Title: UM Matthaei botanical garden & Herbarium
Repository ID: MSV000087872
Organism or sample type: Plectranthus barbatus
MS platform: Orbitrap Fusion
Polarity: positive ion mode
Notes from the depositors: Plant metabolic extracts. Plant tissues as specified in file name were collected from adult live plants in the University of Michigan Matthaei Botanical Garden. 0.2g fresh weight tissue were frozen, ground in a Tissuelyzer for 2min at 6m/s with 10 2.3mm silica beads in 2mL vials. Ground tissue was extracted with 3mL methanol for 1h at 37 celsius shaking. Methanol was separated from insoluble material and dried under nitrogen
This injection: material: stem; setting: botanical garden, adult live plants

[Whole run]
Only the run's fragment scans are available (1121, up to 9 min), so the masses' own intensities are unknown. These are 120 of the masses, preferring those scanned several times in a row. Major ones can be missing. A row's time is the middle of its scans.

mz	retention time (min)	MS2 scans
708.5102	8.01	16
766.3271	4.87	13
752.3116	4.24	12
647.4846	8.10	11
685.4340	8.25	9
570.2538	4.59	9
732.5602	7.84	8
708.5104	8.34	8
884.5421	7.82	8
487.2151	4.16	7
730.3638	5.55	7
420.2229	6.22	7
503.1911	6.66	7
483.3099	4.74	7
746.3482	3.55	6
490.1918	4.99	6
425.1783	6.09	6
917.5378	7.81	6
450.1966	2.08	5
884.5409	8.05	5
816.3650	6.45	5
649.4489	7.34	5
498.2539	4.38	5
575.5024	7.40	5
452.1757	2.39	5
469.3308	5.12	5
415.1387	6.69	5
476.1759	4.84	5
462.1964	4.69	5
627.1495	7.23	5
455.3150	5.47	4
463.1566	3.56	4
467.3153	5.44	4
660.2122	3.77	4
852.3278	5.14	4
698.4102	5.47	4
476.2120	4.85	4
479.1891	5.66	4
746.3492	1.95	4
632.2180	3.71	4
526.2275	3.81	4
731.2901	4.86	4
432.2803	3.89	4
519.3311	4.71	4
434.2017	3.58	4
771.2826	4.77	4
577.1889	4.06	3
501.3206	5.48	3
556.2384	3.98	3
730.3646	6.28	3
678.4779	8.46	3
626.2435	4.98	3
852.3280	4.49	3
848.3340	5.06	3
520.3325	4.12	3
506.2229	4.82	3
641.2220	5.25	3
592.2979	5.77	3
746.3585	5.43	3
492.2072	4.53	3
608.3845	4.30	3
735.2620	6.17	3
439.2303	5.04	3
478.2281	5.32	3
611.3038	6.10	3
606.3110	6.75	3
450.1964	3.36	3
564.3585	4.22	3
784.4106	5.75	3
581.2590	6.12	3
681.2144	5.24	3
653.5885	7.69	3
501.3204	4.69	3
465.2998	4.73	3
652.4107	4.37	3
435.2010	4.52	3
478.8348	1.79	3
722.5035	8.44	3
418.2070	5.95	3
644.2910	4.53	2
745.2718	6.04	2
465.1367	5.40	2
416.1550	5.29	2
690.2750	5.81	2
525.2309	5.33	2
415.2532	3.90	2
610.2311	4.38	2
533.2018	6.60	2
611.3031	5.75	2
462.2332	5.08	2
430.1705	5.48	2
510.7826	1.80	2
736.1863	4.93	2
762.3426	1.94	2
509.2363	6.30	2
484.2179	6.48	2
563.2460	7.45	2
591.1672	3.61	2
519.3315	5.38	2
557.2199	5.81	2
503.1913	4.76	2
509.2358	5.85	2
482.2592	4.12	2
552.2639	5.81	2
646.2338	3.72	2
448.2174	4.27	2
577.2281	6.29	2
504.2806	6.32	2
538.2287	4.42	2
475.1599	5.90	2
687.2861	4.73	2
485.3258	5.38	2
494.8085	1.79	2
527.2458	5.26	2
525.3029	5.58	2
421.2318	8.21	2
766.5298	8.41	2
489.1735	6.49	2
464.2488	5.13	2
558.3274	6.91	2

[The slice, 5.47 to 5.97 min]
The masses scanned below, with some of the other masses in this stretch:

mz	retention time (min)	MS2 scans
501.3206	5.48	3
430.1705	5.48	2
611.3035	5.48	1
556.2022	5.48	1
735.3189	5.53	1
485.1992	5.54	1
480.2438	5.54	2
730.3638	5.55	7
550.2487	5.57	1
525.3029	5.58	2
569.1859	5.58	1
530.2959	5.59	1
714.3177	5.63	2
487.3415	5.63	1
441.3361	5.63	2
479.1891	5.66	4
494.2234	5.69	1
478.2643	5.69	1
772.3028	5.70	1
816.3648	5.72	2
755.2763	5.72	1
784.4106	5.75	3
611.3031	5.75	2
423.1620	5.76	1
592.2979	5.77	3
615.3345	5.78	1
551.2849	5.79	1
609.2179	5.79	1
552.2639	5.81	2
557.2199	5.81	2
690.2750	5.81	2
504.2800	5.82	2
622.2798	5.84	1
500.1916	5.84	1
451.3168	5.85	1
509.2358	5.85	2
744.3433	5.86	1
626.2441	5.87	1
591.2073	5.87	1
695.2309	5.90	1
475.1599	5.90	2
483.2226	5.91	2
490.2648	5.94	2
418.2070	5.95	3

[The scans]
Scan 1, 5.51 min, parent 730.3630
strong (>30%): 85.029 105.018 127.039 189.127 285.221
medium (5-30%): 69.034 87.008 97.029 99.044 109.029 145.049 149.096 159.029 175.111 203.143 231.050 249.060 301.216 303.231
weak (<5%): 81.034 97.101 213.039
Likely formula C35H52O15 ([M+NH4]+, ion C35H56NO15+). Estimated probability 0.98. Class: Prenol lipids.

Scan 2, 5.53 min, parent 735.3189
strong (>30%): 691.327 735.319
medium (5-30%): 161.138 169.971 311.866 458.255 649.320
Comes out with scan 1, and together they fit one molecule, C35H52O15, as [M+NH4]+ there and [M+Na]+ here. That would make the ion C35H52NaO15+.

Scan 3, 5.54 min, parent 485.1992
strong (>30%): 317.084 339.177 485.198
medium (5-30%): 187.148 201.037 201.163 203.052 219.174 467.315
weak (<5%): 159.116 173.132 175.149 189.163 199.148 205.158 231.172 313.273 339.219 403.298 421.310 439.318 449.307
Tentative composition C21H34NaO11+. Estimated probability 0.61.

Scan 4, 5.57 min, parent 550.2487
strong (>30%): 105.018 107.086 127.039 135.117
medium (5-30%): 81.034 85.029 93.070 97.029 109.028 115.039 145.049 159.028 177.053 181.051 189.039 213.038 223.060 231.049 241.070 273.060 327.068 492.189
Fragment formulas: 135.117 C10H15+, 127.039 C6H7O3+, 107.086 C8H11+, 105.018 C3H5O4+, 93.070 C7H9+, 85.029 C4H5O2+. Likely formula C24H36O13 ([M+NH4]+, ion C24H40NO13+). Estimated probability 0.99.

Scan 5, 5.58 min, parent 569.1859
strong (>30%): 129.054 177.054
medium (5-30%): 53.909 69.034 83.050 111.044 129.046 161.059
Composition C26H33O14+; not identified further. Estimated probability 0.99.

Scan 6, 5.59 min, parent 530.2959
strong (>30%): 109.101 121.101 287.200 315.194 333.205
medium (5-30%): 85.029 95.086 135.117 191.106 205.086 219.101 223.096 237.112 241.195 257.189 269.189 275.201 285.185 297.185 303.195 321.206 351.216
Likely formula C26H40O10 ([M+NH4]+, ion C26H44NO10+). Estimated probability 0.99.

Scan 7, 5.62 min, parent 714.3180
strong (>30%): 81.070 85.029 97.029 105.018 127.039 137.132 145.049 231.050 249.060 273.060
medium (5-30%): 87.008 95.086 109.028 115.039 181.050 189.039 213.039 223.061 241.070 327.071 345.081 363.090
Fragments: 137.132 C10H17+, 127.039 C6H7O3+, 105.018 C3H5O4+, 81.070 C6H9+. Likely formula C30H48O18 ([M+NH4]+, ion C30H52NO18+). Estimated probability 0.98. Class: Organooxygen compounds.

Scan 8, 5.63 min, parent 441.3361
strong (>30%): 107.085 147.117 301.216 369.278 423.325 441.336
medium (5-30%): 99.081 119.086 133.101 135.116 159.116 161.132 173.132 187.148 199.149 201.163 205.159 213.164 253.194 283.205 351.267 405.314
Composition C29H45O3+; not identified further. Estimated probability 1.00.

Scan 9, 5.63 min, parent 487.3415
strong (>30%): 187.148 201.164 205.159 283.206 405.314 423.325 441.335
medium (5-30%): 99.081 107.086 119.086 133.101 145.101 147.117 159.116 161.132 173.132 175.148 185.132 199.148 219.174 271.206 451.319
Peaks explained: 441.335 C29H45O3+, 423.325 C29H43O2+, 187.148 C14H19+. Composition C30H47O5+; not identified further. Estimated probability 1.00.

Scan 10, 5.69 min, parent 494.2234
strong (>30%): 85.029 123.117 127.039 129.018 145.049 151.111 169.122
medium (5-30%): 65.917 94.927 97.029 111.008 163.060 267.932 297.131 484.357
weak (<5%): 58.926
Likely formula C21H32O12 ([M+NH4]+, ion C21H36NO12+). Estimated probability 0.97.

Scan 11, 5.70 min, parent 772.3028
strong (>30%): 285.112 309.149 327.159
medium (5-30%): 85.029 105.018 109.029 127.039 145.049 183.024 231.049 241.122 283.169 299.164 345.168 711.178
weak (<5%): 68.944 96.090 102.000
Fragments with one fitting formula: 127.039 C6H7O3+, 109.029 C6H5O2+, 105.018 C3H5O4+. Formula: undetermined. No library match.

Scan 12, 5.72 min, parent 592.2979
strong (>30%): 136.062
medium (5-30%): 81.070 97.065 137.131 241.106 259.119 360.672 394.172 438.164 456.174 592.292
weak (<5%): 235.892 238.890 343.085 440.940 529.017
Fragments with one fitting formula: 136.062 C5H6N5+, 97.065 C6H9O+, 81.070 C6H9+. Often a marker: 136.062 (protonated adenine); isomers are possible. Formula: undetermined. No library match.

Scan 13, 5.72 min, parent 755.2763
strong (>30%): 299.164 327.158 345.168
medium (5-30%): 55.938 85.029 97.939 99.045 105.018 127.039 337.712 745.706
Fragments with one fitting formula: 127.039 C6H7O3+, 105.018 C3H5O4+, 85.029 C4H5O2+. Ranked ion formulas (unconfirmed): C36H43N4O14+ 0.08. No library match.

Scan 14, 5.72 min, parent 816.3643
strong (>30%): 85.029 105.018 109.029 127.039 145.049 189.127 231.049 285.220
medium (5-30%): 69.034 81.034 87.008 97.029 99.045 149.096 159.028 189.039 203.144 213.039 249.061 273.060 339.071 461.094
Assigned ions: 231.049 C9H11O7+, 189.127 C13H17O+, 127.039 C6H7O3+, 85.029 C4H5O2+. Likely formula C38H54O18 ([M+NH4]+, ion C38H58NO18+). Estimated probability 0.92.

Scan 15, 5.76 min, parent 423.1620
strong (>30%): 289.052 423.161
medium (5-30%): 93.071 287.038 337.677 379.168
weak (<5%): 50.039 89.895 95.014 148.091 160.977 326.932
Tentative composition C19H28NaO9+. May be an in-source fragment. Estimated probability 0.66.

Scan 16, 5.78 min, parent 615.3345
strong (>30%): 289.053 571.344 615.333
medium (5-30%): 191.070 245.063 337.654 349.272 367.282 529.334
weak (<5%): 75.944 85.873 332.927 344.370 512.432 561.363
Mass differences fit CO2 to 571.344, C3H2O3 to 529.334. Likely formula C29H52O12 ([M+Na]+, ion C29H52NaO12+). Estimated probability 0.89.

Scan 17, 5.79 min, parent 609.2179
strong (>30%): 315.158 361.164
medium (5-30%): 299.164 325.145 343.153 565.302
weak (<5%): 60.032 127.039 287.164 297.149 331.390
Likely formula C29H36O14 ([M+H]+, ion C29H37O14+). Estimated probability 0.73.

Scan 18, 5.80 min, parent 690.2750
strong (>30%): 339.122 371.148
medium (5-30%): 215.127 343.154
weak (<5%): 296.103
Ranked ion formulas (unconfirmed): C34H44NO14+ 0.58. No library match.

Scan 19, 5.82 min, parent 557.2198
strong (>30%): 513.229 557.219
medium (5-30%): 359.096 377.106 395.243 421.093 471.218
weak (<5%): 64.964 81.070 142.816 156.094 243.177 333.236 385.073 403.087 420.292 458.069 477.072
Fragment formulas: 395.243 C22H35O6+, 377.106 C13H22NaO11+. Likely formula C24H38O13 ([M+Na]+, ion C24H38NaO13+).

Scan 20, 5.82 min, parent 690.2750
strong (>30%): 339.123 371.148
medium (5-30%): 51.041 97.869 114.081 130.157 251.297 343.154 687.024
Ranked ion formulas (unconfirmed): C34H44NO14+ 0.46. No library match.

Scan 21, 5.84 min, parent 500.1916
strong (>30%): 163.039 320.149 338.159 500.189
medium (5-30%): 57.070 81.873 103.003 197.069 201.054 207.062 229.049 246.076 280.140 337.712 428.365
Fragments: 338.159 C17H24NO6+, 320.149 C17H22NO5+, 163.039 C9H7O3+. Tentative composition C26H30NO9+. Estimated probability 0.61.

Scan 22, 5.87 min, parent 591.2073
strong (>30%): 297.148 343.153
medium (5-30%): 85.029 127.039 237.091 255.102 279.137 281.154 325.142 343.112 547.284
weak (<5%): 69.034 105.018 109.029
Tentative composition C29H35O13+. Estimated probability 0.87.

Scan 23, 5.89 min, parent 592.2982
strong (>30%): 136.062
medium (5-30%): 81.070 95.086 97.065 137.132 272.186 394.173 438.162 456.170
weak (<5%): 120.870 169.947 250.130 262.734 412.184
Fragments with one fitting formula: 137.132 C10H17+, 136.062 C5H6N5+, 97.065 C6H9O+, 95.086 C7H11+. Often a marker: 136.062 (protonated adenine); isomers are possible. Formula: undetermined. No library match.

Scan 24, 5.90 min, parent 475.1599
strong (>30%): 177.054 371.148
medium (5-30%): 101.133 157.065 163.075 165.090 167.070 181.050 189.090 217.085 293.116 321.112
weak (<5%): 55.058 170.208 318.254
Ranked ion formulas (unconfirmed): C24H27O10+ 0.88. Top candidate: [M+H]+ of C24H26O10. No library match.

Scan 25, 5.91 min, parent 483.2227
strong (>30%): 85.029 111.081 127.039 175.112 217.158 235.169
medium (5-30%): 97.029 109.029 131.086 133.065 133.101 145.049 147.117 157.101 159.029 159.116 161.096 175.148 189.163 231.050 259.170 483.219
Mass differences fit C12H20O10 to 159.116. Fragments: 235.169 C15H23O2+, 217.158 C15H21O+, 175.112 C12H15O+, 127.039 C6H7O3+, 111.081 C7H11O+, 85.029 C4H5O2+. Likely formula C24H34O10 ([M+H]+, ion C24H35O10+). Estimated probability 0.72.

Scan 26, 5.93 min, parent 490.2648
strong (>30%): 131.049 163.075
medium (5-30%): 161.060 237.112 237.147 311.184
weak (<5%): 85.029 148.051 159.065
Tentative composition C23H40NO10+. Estimated probability 0.68.

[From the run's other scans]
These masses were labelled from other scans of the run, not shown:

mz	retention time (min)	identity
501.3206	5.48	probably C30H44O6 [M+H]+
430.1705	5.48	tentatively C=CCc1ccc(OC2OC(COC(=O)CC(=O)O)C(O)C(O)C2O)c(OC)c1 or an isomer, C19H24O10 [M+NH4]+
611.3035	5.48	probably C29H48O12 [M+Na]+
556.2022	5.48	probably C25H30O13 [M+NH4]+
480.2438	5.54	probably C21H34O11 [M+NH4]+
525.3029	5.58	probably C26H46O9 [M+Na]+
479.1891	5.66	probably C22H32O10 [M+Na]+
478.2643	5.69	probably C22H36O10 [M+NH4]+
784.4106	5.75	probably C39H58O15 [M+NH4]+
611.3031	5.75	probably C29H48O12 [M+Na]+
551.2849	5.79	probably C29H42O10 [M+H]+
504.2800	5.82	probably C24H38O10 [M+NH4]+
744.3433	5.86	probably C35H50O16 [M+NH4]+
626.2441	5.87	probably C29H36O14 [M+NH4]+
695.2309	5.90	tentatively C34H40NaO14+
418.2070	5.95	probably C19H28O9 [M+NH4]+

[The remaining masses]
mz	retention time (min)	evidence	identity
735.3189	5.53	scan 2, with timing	probably [M+Na]+ of the molecule that gives 730.3638 (C35H52O15)
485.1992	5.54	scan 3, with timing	probably [M+Na]+ of the molecule that gives 480.2438 (C21H34O11)
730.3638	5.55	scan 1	probably C35H52O15 [M+NH4]+
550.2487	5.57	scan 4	probably C24H36O13 [M+NH4]+
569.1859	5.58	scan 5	C26H33O14+
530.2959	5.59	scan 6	probably C26H40O10 [M+NH4]+
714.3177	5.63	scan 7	probably C30H48O18 [M+NH4]+
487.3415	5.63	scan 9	C30H47O5+
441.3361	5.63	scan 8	C29H45O3+
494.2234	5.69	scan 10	probably C21H32O12 [M+NH4]+
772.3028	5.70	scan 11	unassigned
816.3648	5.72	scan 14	probably C38H54O18 [M+NH4]+
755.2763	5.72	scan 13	unassigned
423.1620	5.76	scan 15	tentatively C19H28NaO9+
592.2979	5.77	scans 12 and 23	unassigned
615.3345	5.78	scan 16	probably C29H52O12 [M+Na]+
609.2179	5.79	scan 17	probably C29H36O14 [M+H]+
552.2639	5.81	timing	probably [M+NH4]+ of the molecule that gives 557.2199 (C24H38O13)
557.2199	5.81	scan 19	probably C24H38O13 [M+Na]+
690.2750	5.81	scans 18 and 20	unassigned
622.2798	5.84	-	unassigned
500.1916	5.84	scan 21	tentatively C26H30NO9+
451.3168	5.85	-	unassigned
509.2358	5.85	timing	probably [M+Na]+ of the molecule that gives 504.2800 (C24H38O10)
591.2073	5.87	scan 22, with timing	probably [M+H-H2O]+ of the molecule that gives 626.2441 (C29H36O14)
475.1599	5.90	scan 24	unassigned
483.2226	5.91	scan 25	probably C24H34O10 [M+H]+
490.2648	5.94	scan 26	tentatively C23H40NO10+

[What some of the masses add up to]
- At 5.54 min, 2 masses probably come from one molecule, C21H34O11: 480.2438 [M+NH4]+ and 485.1992 [M+Na]+.
- At 5.55 min, 2 masses probably come from one molecule, C35H52O15: 730.3638 [M+NH4]+ and 735.3189 [M+Na]+.
- At 5.81 min, 2 masses probably come from one molecule, C24H38O13: 557.2199 [M+Na]+ and 552.2639 [M+NH4]+.
- At 5.82 min, 2 masses probably come from one molecule, C24H38O10: 504.2800 [M+NH4]+ and 509.2358 [M+Na]+.
- At 5.87 min, 2 masses probably come from one molecule, C29H36O14: 626.2441 [M+NH4]+ and 591.2073 [M+H-H2O]+.